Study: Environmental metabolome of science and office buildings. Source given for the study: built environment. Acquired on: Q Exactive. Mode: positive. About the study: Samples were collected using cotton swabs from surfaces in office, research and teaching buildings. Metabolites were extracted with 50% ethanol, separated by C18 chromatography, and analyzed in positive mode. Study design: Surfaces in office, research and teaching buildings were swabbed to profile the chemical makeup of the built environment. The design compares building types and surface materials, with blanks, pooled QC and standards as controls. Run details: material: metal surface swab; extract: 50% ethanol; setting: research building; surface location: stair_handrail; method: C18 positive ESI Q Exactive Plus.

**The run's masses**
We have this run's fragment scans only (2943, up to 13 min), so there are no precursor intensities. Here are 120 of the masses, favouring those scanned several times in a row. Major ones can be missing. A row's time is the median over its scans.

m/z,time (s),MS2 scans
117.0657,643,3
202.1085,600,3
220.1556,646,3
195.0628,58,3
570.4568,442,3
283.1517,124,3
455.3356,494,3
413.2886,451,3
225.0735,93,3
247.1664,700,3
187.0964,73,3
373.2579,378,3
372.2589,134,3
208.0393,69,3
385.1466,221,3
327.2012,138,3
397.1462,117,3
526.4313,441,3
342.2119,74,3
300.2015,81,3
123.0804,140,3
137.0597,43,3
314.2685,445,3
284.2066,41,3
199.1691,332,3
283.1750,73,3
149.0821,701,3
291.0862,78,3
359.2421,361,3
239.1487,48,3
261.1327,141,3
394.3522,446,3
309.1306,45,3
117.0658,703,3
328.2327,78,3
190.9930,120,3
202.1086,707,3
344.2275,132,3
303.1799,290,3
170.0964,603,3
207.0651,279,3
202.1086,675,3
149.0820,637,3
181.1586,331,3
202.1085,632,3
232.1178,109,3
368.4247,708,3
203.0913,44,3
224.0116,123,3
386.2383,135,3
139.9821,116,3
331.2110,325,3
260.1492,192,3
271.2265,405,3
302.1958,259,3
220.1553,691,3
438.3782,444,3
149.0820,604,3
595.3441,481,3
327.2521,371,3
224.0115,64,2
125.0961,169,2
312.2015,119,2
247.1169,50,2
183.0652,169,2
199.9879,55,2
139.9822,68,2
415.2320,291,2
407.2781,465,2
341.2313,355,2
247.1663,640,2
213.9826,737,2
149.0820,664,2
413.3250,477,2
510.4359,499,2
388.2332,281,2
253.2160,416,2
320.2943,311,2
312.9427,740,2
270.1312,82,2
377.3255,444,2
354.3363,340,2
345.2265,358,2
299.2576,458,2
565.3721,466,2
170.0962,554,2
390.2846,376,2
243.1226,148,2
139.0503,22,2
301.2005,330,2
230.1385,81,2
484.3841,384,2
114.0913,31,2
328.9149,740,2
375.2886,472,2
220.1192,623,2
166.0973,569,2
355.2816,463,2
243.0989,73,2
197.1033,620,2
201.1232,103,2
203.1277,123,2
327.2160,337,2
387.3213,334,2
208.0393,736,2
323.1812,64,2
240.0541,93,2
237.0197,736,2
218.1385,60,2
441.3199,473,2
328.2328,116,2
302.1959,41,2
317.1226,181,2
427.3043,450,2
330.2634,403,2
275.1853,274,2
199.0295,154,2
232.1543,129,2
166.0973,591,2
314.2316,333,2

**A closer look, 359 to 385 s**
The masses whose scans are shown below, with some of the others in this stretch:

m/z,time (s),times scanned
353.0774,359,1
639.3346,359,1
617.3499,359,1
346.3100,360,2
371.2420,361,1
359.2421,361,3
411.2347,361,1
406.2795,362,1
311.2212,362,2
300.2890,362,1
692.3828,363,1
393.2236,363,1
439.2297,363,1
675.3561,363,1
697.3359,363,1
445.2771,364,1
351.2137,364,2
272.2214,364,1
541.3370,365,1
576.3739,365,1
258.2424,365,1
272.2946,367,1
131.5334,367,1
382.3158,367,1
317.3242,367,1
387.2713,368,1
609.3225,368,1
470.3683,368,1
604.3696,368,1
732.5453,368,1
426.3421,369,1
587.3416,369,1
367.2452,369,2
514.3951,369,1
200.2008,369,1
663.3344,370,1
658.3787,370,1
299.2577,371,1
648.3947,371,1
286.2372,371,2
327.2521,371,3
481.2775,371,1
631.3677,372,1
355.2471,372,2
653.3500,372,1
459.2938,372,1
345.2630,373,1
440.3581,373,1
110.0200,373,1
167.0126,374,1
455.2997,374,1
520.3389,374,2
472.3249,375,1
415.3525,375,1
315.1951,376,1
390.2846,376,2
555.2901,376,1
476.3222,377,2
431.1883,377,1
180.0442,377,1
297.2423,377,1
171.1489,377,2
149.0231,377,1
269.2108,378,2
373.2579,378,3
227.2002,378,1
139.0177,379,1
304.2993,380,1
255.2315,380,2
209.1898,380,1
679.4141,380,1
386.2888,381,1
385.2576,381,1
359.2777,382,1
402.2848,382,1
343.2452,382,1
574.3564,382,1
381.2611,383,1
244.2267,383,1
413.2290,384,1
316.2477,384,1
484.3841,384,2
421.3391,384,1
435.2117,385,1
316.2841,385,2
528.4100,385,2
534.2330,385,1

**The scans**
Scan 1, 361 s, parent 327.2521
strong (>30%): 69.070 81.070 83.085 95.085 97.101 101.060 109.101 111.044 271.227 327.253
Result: The ion is C19H35O4+.
Fragment ions: 69.070 = C5H9+; 81.070 = C6H9+; 83.085 = C6H11+; 95.085 = C7H11+; 97.101 = C7H13+; 101.060 = C5H9O2+; 109.101 = C8H13+; 111.044 = C6H7O2+; 271.227 = C16H31O3+ (C3H4O lost); 327.253 = C19H35O4+ precursor

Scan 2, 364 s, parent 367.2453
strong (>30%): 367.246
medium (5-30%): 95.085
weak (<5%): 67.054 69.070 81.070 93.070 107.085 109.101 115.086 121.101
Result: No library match. Ranked ion formulas (unconfirmed): C17H31N6O3+ 0.17. By mass alone: 121.101 C9H13+, 115.086 C5H11N2O+, 109.101 C8H13+, 107.085 C8H11+, 95.085 C7H11+, 93.070 C7H9+, 81.070 C6H9+, 69.070 C5H9+, 67.054 C5H7+.

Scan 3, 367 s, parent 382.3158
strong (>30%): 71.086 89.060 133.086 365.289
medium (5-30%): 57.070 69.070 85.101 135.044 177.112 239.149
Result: Tentatively 3,6,9,12,15-Pentaoxatetracosan-1-ol, CCCCCCCCCOCCOCCOCCOCCOCCO or a related isomer (C19H40O6, [M+NH4]+). Class: Organooxygen compounds.
Fragment ions: 57.070 = C4H9+; 69.070 = C5H9+; 71.086 = C5H11+; 85.101 = C6H13+; 89.060 = C4H9O2+; 133.086 = C6H13O3+; 177.112 = C8H17O4+; 239.149 = C10H23O6+ (C9H21N lost); 365.289 = C19H41O6+ (NH3 lost)
Ranked candidates for C19H40O6 [M+NH4]+: 3,6,9,12,15-Pentaoxatetracosan-1-ol, CCCCCCCCCOCCOCCOCCOCCOCCO, p=0.31; CC(C)CCCCCCOCCOCCOCCOCCOCCO, p=0.06; CCC(C)CCCCCOCCOCCOCCOCCOCCO, p=0.05; not listed, p=0.58

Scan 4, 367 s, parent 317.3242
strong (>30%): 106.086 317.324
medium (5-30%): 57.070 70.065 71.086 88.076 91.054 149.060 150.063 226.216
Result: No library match. No confident formula. By mass alone: 106.086 C4H12NO2+, 91.054 C7H7+, 88.076 C4H10NO+, 71.086 C5H11+, 70.065 C4H8N+, 57.070 C4H9+. Possible markers: 91.054 (benzyl or tropylium).

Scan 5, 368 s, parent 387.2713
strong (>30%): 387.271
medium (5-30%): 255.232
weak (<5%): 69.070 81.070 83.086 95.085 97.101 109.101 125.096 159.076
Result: Elutes with scan 3, and together they fit one molecule, C19H40O6, as [M+NH4]+ there and [M+Na]+ here. So this ion is probably C19H40NaO6+.
Fragment ions: 69.070 = C5H9+; 81.070 = C6H9+; 83.086 = C6H11+; 95.085 = C7H11+; 97.101 = C7H13+; 109.101 = C8H13+; 125.096 = C8H13O+; 255.232 = C16H31O2+; 387.271 = C19H40NaO6+ precursor

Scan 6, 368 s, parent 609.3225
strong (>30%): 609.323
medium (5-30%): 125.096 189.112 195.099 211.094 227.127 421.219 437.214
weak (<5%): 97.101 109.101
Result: Best ion formula, uncertain: C30H50NaO11+.
Fragment ions: 97.101 = C7H13+; 109.101 = C8H13+; 125.096 = C8H13O+; 189.112 = C9H17O4+; 195.099 = C9H16NaO3+; 211.094 = C9H16NaO4+; 227.127 = C12H19O4+; 421.219 = C21H34NaO7+ (C9H16O4 lost); 437.214 = C21H34NaO8+ (C9H16O3 lost); 609.323 = C30H50NaO11+ precursor

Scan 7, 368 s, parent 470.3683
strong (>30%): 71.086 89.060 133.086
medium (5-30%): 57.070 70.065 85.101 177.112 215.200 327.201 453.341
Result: The ion is C23H52NO8+. Class: Organooxygen compounds.
Fragment ions: 57.070 = C4H9+; 71.086 = C5H11+; 85.101 = C6H13+; 89.060 = C4H9O2+; 133.086 = C6H13O3+; 177.112 = C8H17O4+; 215.200 = C13H27O2+; 327.201 = C14H31O8+ (C9H21N lost); 453.341 = C23H49O8+ (NH3 lost)

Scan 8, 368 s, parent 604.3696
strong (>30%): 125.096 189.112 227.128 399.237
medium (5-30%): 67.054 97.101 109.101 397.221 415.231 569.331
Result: Best ion formula, uncertain: C30H54NO11+.
Fragment ions: 67.054 = C5H7+; 97.101 = C7H13+; 109.101 = C8H13+; 125.096 = C8H13O+; 189.112 = C9H17O4+; 227.128 = C12H19O4+; 397.221 = C21H33O7+; 399.237 = C21H35O7+; 415.231 = C21H35O8+ (C9H19NO3 lost); 569.331 = C30H49O10+ (H2O + NH3 lost)

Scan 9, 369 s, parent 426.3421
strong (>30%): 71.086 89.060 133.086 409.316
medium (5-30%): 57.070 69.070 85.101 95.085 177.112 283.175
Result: Likely formula C21H44O7 ([M+NH4]+, ion C21H48NO7+). Class: Organooxygen compounds.
Fragment ions: 57.070 = C4H9+; 69.070 = C5H9+; 71.086 = C5H11+; 85.101 = C6H13+; 89.060 = C4H9O2+; 95.085 = C7H11+; 133.086 = C6H13O3+; 177.112 = C8H17O4+; 283.175 = C12H27O7+ (C9H21N lost); 409.316 = C21H45O7+ (NH3 lost)

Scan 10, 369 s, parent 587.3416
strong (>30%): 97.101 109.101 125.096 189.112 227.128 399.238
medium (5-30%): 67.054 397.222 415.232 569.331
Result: Best ion formula, uncertain: C30H51O11+.
Fragment ions: 67.054 = C5H7+; 97.101 = C7H13+; 109.101 = C8H13+; 125.096 = C8H13O+; 189.112 = C9H17O4+; 227.128 = C12H19O4+; 397.222 = C21H33O7+ (C9H18O4 lost); 399.238 = C21H35O7+ (C9H16O4 lost); 415.232 = C21H35O8+ (C9H16O3 lost); 569.331 = C30H49O10+ (H2O lost)

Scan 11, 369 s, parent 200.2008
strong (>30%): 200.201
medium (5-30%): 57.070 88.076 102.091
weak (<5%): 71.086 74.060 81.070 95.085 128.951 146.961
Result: Tentatively Dodecanamide, CCCCCCCCCCCC(N)=O or a related isomer (C12H25NO, [M+H]+).
Fragment ions: 57.070 = C4H9+ (C8H17NO lost); 71.086 = C5H11+ (C7H15NO lost); 74.060 = C3H8NO+ (C9H18 lost); 81.070 = C6H9+; 88.076 = C4H10NO+ (C8H16 lost); 95.085 = C7H11+; 102.091 = C5H12NO+ (C7H14 lost); 200.201 = C12H26NO+ precursor

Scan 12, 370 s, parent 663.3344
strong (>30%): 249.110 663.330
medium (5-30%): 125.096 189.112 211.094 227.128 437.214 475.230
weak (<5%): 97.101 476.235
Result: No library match. No confident formula. By mass alone: 125.096 C8H13O+, 97.101 C7H13+.

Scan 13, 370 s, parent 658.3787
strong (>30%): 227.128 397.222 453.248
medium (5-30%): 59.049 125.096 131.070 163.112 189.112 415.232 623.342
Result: Best ion formula, uncertain: C33H56NO12+. Another ion of the same compound would help confirm this.
Fragment ions: 59.049 = C3H7O+; 125.096 = C8H13O+; 131.070 = C6H11O3+; 163.112 = C11H15O+; 189.112 = C9H17O4+; 227.128 = C12H19O4+; 397.222 = C21H33O7+; 415.232 = C21H35O8+; 453.248 = C24H37O8+; 623.342 = C33H51O11+ (H2O + NH3 lost)

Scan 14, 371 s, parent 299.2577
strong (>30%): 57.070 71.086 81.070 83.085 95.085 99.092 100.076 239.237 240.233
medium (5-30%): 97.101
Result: The ion is C18H35O3+.
Fragment ions: 57.070 = C4H9+; 71.086 = C5H11+; 81.070 = C6H9+; 83.085 = C6H11+; 95.085 = C7H11+; 97.101 = C7H13+; 239.237 = C16H31O+ (C2H4O2 lost)
Ranked candidates for C18H34O3 [M+H]+: FA 18:1+1O, CCCCCCCCC1OC1CCCCCCCC(=O)O, p=0.08; 9-Oxooctadecanoic acid, CCCCCCCCCC(=O)CCCCCCCC(=O)O, p=0.03; not listed, p=0.89

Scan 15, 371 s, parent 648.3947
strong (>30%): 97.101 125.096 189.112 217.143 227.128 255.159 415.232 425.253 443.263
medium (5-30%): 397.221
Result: Best ion formula, uncertain: C32H58NO12+.
Fragment ions: 97.101 = C7H13+; 125.096 = C8H13O+; 189.112 = C9H17O4+; 217.143 = C11H21O4+; 227.128 = C12H19O4+; 255.159 = C14H23O4+; 397.221 = C21H33O7+; 415.232 = C21H35O8+; 425.253 = C23H37O7+; 443.263 = C23H39O8+

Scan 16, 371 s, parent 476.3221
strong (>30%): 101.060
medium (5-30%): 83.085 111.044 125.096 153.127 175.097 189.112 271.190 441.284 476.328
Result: Best ion formula, uncertain: C24H46NO8+. This scan alone may not settle the call.
Fragment ions: 83.085 = C6H11+; 101.060 = C5H9O2+; 111.044 = C6H7O2+; 125.096 = C8H13O+; 153.127 = C10H17O+; 175.097 = C8H15O4+; 189.112 = C9H17O4+; 271.190 = C15H27O4+; 441.284 = C24H41O7+ (H2O + NH3 lost)

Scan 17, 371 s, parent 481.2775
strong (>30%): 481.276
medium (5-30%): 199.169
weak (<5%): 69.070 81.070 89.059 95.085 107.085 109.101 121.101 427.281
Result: Likely formula C24H42O8 ([M+Na]+, ion C24H42NaO8+). Another ion of the same compound would help confirm this.
Fragment ions: 69.070 = C5H9+; 81.070 = C6H9+; 89.059 = C4H9O2+; 95.085 = C7H11+; 107.085 = C8H11+; 109.101 = C8H13+; 121.101 = C9H13+; 199.169 = C12H23O2+; 481.276 = C24H42NaO8+ precursor

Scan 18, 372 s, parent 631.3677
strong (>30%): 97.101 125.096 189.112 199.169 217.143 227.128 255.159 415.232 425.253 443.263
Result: Best ion formula, uncertain: C32H55O12+.
Fragment ions: 97.101 = C7H13+; 125.096 = C8H13O+; 189.112 = C9H17O4+; 199.169 = C12H23O2+; 217.143 = C11H21O4+; 227.128 = C12H19O4+; 255.159 = C14H23O4+; 415.232 = C21H35O8+; 425.253 = C23H37O7+; 443.263 = C23H39O8+ (C9H16O4 lost)

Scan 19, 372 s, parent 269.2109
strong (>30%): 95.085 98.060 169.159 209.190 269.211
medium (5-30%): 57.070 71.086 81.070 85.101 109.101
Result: The ion is C16H29O3+. Possibly formed in the source.
Fragment ions: 57.070 = C4H9+; 71.086 = C5H11+ (C11H18O3 lost); 81.070 = C6H9+ (C10H20O3 lost); 85.101 = C6H13+ (C10H16O3 lost); 95.085 = C7H11+ (C9H18O3 lost); 109.101 = C8H13+ (C8H16O3 lost); 169.159 = C11H21O+ (C5H8O2 lost); 209.190 = C14H25O+ (C2H4O2 lost); 269.211 = C16H29O3+ precursor

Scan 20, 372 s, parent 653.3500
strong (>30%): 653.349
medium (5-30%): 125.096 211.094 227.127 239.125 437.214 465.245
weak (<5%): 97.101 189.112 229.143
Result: Likely formula C32H54O12 ([M+Na]+, ion C32H54NaO12+).
Fragment ions: 97.101 = C7H13+; 125.096 = C8H13O+; 189.112 = C9H17O4+; 211.094 = C9H16NaO4+; 227.127 = C12H19O4+; 229.143 = C12H21O4+; 239.125 = C11H20NaO4+; 437.214 = C21H34NaO8+; 465.245 = C23H38NaO8+ (C9H16O4 lost); 653.349 = C32H54NaO12+ precursor

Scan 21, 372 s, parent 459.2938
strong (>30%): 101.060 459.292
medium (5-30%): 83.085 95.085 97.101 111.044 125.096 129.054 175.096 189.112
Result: Appears at about the same time as scan 17, and together they fit one molecule, C24H42O8, as [M+Na]+ there and [M+H]+ here. Without that clue: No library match. No confident formula. By mass alone: 129.054 C6H9O3+, 125.096 C8H13O+, 111.044 C6H7O2+, 101.060 C5H9O2+, 97.101 C7H13+, 95.085 C7H11+, 83.085 C6H11+.

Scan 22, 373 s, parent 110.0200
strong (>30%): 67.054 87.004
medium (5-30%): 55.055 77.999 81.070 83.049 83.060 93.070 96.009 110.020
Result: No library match. No confident formula.

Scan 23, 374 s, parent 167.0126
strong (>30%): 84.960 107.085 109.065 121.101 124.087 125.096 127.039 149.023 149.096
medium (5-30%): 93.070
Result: Reads as inorganic or metal-containing ion. This scan alone may not settle the call.

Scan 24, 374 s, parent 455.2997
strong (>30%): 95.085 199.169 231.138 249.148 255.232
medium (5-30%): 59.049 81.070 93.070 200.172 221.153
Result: Likely formula C25H42O7 ([M+H]+, ion C25H43O7+).
Fragment ions: 59.049 = C3H7O+; 81.070 = C6H9+; 93.070 = C7H9+; 95.085 = C7H11+; 199.169 = C12H23O2+; 221.153 = C14H21O2+; 231.138 = C15H19O2+; 249.148 = C15H21O3+; 255.232 = C16H31O2+

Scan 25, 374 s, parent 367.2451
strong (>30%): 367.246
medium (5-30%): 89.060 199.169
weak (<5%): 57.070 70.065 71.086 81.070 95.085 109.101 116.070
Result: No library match. No confident formula. By mass alone: 116.070 C5H10NO2+, 109.101 C8H13+, 95.085 C7H11+, 89.060 C4H9O2+, 81.070 C6H9+, 71.086 C5H11+, 70.065 C4H8N+, 57.070 C4H9+. Possible markers: 89.060 (polyethylene glycol unit), 70.065 (proline immonium).

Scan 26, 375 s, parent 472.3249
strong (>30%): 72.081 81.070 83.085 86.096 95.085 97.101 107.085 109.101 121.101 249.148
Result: Comes out with scan 24, and the two masses fit one molecule, C25H42O7, as [M+H]+ there and [M+NH4]+ here. So this ion is probably C25H46NO7+.
Fragment ions: 81.070 = C6H9+; 83.085 = C6H11+; 95.085 = C7H11+; 97.101 = C7H13+; 107.085 = C8H11+; 109.101 = C8H13+; 121.101 = C9H13+; 249.148 = C15H21O3+

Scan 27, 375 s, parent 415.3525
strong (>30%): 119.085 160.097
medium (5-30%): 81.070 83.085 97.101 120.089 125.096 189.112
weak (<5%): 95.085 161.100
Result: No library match. Ranked ion formulas (unconfirmed): C23H47N2O4+ 0.77. If right, neutral C23H46N2O4, [M+H]+. If C23H47N2O4+: peaks explained: 189.112 C9H17O4+, 160.097 C7H14NO3+, 125.096 C8H13O+, 119.085 C9H11+, 97.101 C7H13+, 95.085 C7H11+, 83.085 C6H11+, 81.070 C6H9+.

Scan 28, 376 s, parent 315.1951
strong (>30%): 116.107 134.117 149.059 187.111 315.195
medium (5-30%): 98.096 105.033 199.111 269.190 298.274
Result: [M+H]+ of C20H26O3; probably CC(C)c1ccc2c(c1)C(=O)CC1C(C)(C(=O)O)CCCC21C or a near isomer. Class: Prenol lipids.
Fragment ions: 105.033 = C7H5O+; 149.059 = C9H9O2+ (C11H18O lost); 187.111 = C13H15O+ (C7H12O2 lost); 199.111 = C14H15O+ (C6H12O2 lost); 269.190 = C19H25O+ (CH2O2 lost); 315.195 = C20H27O3+ precursor

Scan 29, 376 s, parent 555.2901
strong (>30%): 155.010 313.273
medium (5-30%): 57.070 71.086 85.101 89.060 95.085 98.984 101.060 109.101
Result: Likely the lipid LPI 16:0 (C25H49O12P, [M+H-H2O]+).
Fragment ions: 57.070 = C4H9+; 71.086 = C5H11+; 85.101 = C6H13+; 89.060 = C4H9O2+; 95.085 = C7H11+; 98.984 = H4O4P+; 101.060 = C5H9O2+; 109.101 = C8H13+; 155.010 = C3H8O5P+; 313.273 = C19H37O3+

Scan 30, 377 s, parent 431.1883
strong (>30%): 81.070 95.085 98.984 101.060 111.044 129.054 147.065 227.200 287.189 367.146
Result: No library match. No confident formula. By mass alone: 147.065 C6H11O4+, 129.054 C6H9O3+, 111.044 C6H7O2+, 101.060 C5H9O2+, 95.085 C7H11+, 81.070 C6H9+.

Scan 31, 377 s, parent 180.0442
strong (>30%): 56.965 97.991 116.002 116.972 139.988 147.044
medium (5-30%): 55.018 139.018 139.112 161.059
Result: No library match. No confident formula. By mass alone: 55.018 C3H3O+.

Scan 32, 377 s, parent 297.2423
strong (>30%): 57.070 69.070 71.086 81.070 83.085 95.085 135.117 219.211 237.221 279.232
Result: The ion is C18H33O3+.
Fragment ions: 57.070 = C4H9+; 69.070 = C5H9+; 71.086 = C5H11+; 81.070 = C6H9+; 83.085 = C6H11+; 95.085 = C7H11+; 135.117 = C10H15+ (C8H18O3 lost); 219.211 = C16H27+ (C2H6O3 lost); 237.221 = C16H29O+ (C2H4O2 lost); 279.232 = C18H31O2+ (H2O lost)

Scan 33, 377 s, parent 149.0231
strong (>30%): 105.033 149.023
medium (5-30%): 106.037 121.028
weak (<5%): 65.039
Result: The ion is C8H5O3+.
Fragment ions: 105.033 = C7H5O+ (CO2 lost); 121.028 = C7H5O2+ (CO lost); 149.023 = C8H5O3+ precursor

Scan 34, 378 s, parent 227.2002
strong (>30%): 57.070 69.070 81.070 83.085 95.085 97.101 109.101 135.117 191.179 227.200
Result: The ion is C14H27O2+.
Fragment ions: 57.070 = C4H9+ (C10H18O2 lost); 69.070 = C5H9+ (C9H18O2 lost); 81.070 = C6H9+ (C8H18O2 lost); 83.085 = C6H11+ (C8H16O2 lost); 95.085 = C7H11+ (C7H16O2 lost); 97.101 = C7H13+ (C7H14O2 lost); 109.101 = C8H13+ (C6H14O2 lost); 191.179 = C14H23+ (2 H2O lost); 227.200 = C14H27O2+ precursor

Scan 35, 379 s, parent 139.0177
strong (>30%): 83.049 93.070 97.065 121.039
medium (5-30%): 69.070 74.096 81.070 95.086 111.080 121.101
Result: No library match. No confident formula.

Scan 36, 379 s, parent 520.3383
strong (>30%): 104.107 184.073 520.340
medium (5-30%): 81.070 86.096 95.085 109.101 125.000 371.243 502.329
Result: [M+H]+ of LPC 18:2, C26H50NO7P (rule-based lipid annotation).
Fragment ions: 81.070 = C6H9+; 86.096 = C5H12N+; 95.085 = C7H11+; 104.107 = C5H14NO+; 109.101 = C8H13+; 125.000 = C2H6O4P+; 184.073 = C5H15NO4P+; 502.329 = C26H49NO6P+ (H2O lost); 520.340 = C26H51NO7P+ precursor

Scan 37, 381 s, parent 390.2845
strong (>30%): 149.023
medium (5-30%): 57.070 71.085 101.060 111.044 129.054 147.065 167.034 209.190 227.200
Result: Likely formula C20H36O6 ([M+NH4]+, ion C20H40NO6+). Class: Fatty Acyls.
Fragment ions: 57.070 = C4H9+; 71.085 = C5H11+; 101.060 = C5H9O2+; 111.044 = C6H7O2+; 129.054 = C6H9O3+; 147.065 = C6H11O4+; 149.023 = C8H5O3+; 167.034 = C8H7O4+; 209.190 = C14H25O+ (C6H15NO5 lost); 227.200 = C14H27O2+ (C6H13NO4 lost)

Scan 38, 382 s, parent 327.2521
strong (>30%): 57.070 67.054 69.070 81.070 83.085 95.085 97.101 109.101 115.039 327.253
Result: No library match. No confident formula. By mass alone: 115.039 C5H7O3+, 109.101 C8H13+, 97.101 C7H13+, 95.085 C7H11+, 83.085 C6H11+, 81.070 C6H9+, 69.070 C5H9+, 67.054 C5H7+, 57.070 C4H9+.

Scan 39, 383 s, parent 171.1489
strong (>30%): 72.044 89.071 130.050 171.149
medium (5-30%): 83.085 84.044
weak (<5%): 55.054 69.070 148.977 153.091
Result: Likely formula C9H18N2O ([M+H]+, ion C9H19N2O+).
Fragment ions: 55.054 = C4H7+ (C5H12N2O lost); 69.070 = C5H9+ (C4H10N2O lost); 72.044 = C3H6NO+ (C6H13N lost); 83.085 = C6H11+ (C3H8N2O lost); 84.044 = C4H6NO+ (C5H13N lost); 89.071 = C3H9N2O+ (C6H10 lost); 171.149 = C9H19N2O+ precursor
Ranked candidates for C9H18N2O [M+H]+: 3-Cyclohexyl-1,1-dimethylurea, CN(C)C(=O)NC1CCCCC1, p=0.14; not listed, p=0.86

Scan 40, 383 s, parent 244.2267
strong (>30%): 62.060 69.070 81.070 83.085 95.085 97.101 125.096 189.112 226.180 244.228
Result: Fragments are those of a N-acylethanolamine. Mass fits NAE 12:0, C14H29NO2, as [M+H]+.
Fragment ions: 62.060 = C2H8NO+ (C12H22O lost); 69.070 = C5H9+ (C9H21NO2 lost); 81.070 = C6H9+; 83.085 = C6H11+ (C8H19NO2 lost); 95.085 = C7H11+; 97.101 = C7H13+ (C7H17NO2 lost); 125.096 = C8H13O+; 244.228 = C14H30NO2+ precursor

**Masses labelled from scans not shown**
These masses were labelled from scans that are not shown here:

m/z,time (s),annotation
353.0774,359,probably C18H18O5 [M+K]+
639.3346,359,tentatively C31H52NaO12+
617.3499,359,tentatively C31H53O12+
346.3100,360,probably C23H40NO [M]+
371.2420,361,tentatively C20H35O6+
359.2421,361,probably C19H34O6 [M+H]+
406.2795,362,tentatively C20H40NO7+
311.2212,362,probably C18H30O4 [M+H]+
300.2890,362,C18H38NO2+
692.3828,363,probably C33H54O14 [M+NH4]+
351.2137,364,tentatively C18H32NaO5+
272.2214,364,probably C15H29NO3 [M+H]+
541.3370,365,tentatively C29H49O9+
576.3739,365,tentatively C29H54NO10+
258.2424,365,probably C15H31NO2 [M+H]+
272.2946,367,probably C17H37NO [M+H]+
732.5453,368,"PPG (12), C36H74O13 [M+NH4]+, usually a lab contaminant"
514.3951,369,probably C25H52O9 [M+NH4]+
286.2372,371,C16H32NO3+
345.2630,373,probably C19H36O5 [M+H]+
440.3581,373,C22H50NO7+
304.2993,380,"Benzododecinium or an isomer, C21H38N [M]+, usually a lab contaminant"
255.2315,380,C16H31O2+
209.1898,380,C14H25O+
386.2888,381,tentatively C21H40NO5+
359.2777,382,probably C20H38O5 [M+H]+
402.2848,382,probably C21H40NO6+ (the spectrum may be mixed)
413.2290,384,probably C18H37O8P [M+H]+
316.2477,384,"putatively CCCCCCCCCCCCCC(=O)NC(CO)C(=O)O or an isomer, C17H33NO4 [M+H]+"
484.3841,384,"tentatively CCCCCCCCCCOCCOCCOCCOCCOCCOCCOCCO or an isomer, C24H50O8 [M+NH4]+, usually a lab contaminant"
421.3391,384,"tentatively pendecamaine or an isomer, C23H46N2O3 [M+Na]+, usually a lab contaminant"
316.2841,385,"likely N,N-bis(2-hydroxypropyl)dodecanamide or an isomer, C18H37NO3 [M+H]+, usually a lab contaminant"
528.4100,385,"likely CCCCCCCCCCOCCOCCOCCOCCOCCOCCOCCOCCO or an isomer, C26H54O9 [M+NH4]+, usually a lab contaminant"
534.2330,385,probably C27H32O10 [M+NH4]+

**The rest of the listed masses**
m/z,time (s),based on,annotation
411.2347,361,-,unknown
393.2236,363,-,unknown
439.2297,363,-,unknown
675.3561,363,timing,probably [M+H]+ of the molecule that gives 692.3828 (C33H54O14)
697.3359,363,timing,probably [M+Na]+ of the molecule that gives 692.3828 (C33H54O14)
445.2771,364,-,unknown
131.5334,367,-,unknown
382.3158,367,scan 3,"tentatively 3,6,9,12,15-Pentaoxatetracosan-1-ol or an isomer, C19H40O6 [M+NH4]+, usually a lab contaminant"
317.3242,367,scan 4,unknown
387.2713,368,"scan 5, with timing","probably [M+Na]+ of the molecule that gives 382.3158 (tentatively 3,6,9,12,15-Pentaoxatetracosan-1-ol or an isomer), usually a lab contaminant"
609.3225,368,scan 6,tentatively C30H50NaO11+
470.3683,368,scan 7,C23H52NO8+
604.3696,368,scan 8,tentatively C30H54NO11+
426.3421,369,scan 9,probably C21H44O7 [M+NH4]+
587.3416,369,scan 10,tentatively C30H51O11+
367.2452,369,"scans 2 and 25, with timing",probably [M+Na]+ of the molecule that gives 345.2630 (C19H36O5)
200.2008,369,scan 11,"tentatively Dodecanamide or an isomer, C12H25NO [M+H]+, usually a lab contaminant"
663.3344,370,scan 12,unknown
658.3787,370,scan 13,tentatively C33H56NO12+
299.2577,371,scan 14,C18H35O3+
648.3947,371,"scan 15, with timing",probably [M+NH4]+ of the molecule that gives 653.3500 (C32H54O12)
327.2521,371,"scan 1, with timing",probably [M+H-H2O]+ of the molecule that gives 345.2630 (C19H36O5)
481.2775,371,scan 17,probably C24H42O8 [M+Na]+
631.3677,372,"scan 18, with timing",probably [M+H]+ of the molecule that gives 653.3500 (C32H54O12)
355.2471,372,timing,probably [M+H-H2O]+ of the molecule that gives 390.2846 (C20H36O6)
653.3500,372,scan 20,probably C32H54O12 [M+Na]+
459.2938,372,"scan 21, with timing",probably [M+H]+ of the molecule that gives 481.2775 (C24H42O8)
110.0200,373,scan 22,unknown
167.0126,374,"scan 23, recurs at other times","probably an inorganic or metal-containing ion (perhaps background, or a peak's tail)"
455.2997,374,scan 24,probably C25H42O7 [M+H]+
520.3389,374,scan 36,"LPC 18:2, C26H50NO7P [M+H]+"
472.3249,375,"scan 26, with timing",probably [M+NH4]+ of the molecule that gives 455.2997 (C25H42O7)
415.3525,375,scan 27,unknown
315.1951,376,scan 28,"likely CC(C)c1ccc2c(c1)C(=O)CC1C(C)(C(=O)O)CCCC21C or an isomer, C20H26O3 [M+H]+"
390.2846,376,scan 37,probably C20H36O6 [M+NH4]+
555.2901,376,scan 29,"likely LPI 16:0, C25H49O12P [M+H-H2O]+"
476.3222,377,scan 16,tentatively C24H46NO8+
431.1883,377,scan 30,unknown
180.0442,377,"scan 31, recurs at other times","unknown (perhaps background, or a peak's tail)"
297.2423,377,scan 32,C18H33O3+
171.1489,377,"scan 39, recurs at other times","probably C9H18N2O [M+H]+ (perhaps background, or a peak's tail)"
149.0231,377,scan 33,C8H5O3+
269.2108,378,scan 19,C16H29O3+
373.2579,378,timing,probably [M+H]+ of the molecule that gives 390.2846 (C20H36O6)
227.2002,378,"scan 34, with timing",probably [M+H-NH3]+ of the molecule that gives 244.2267 (NAE 12:0)
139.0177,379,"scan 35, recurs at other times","unknown (perhaps background, or a peak's tail)"
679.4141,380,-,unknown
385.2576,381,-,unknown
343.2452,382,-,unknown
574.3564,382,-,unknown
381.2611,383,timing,probably [M+Na]+ of the molecule that gives 359.2777 (C20H38O5)
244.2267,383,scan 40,"NAE 12:0, C14H29NO2 [M+H]+"
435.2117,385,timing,probably [M+Na]+ of the molecule that gives 413.2290 (C18H37O8P)

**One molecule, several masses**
- At 363 s, 3 masses probably come from one molecule, C33H54O14: 692.3828 [M+NH4]+, 675.3561 [M+H]+ and 697.3359 [M+Na]+.
- At 367 s, 2 masses probably come from one molecule, tentatively 3,6,9,12,15-Pentaoxatetracosan-1-ol or an isomer (C19H40O6), usually a lab contaminant: 382.3158 [M+NH4]+ and 387.2713 [M+Na]+.
- At 371 s, 2 masses probably come from one molecule, C24H42O8: 481.2775 [M+Na]+ and 459.2938 [M+H]+.
- At 372 s, 3 masses probably come from one molecule, C32H54O12: 653.3500 [M+Na]+, 631.3677 [M+H]+ and 648.3947 [M+NH4]+.
- At 373 s, 3 masses probably come from one molecule, C19H36O5: 345.2630 [M+H]+, 367.2452 [M+Na]+ and 327.2521 [M+H-H2O]+.
- At 374 s, 2 masses probably come from one molecule, C25H42O7: 455.2997 [M+H]+ and 472.3249 [M+NH4]+.
- At 376 s, 3 masses probably come from one molecule, C20H36O6: 390.2846 [M+NH4]+, 373.2579 [M+H]+ and 355.2471 [M+H-H2O]+.
- At 382 s, 2 masses probably come from one molecule, C20H38O5: 359.2777 [M+H]+ and 381.2611 [M+Na]+.
- At 383 s, 2 masses probably come from one molecule, NAE 12:0 (C14H29NO2): 244.2267 [M+H]+ and 227.2002 [M+H-NH3]+.
- At 384 s, 2 masses probably come from one molecule, C18H37O8P: 413.2290 [M+H]+ and 435.2117 [M+Na]+.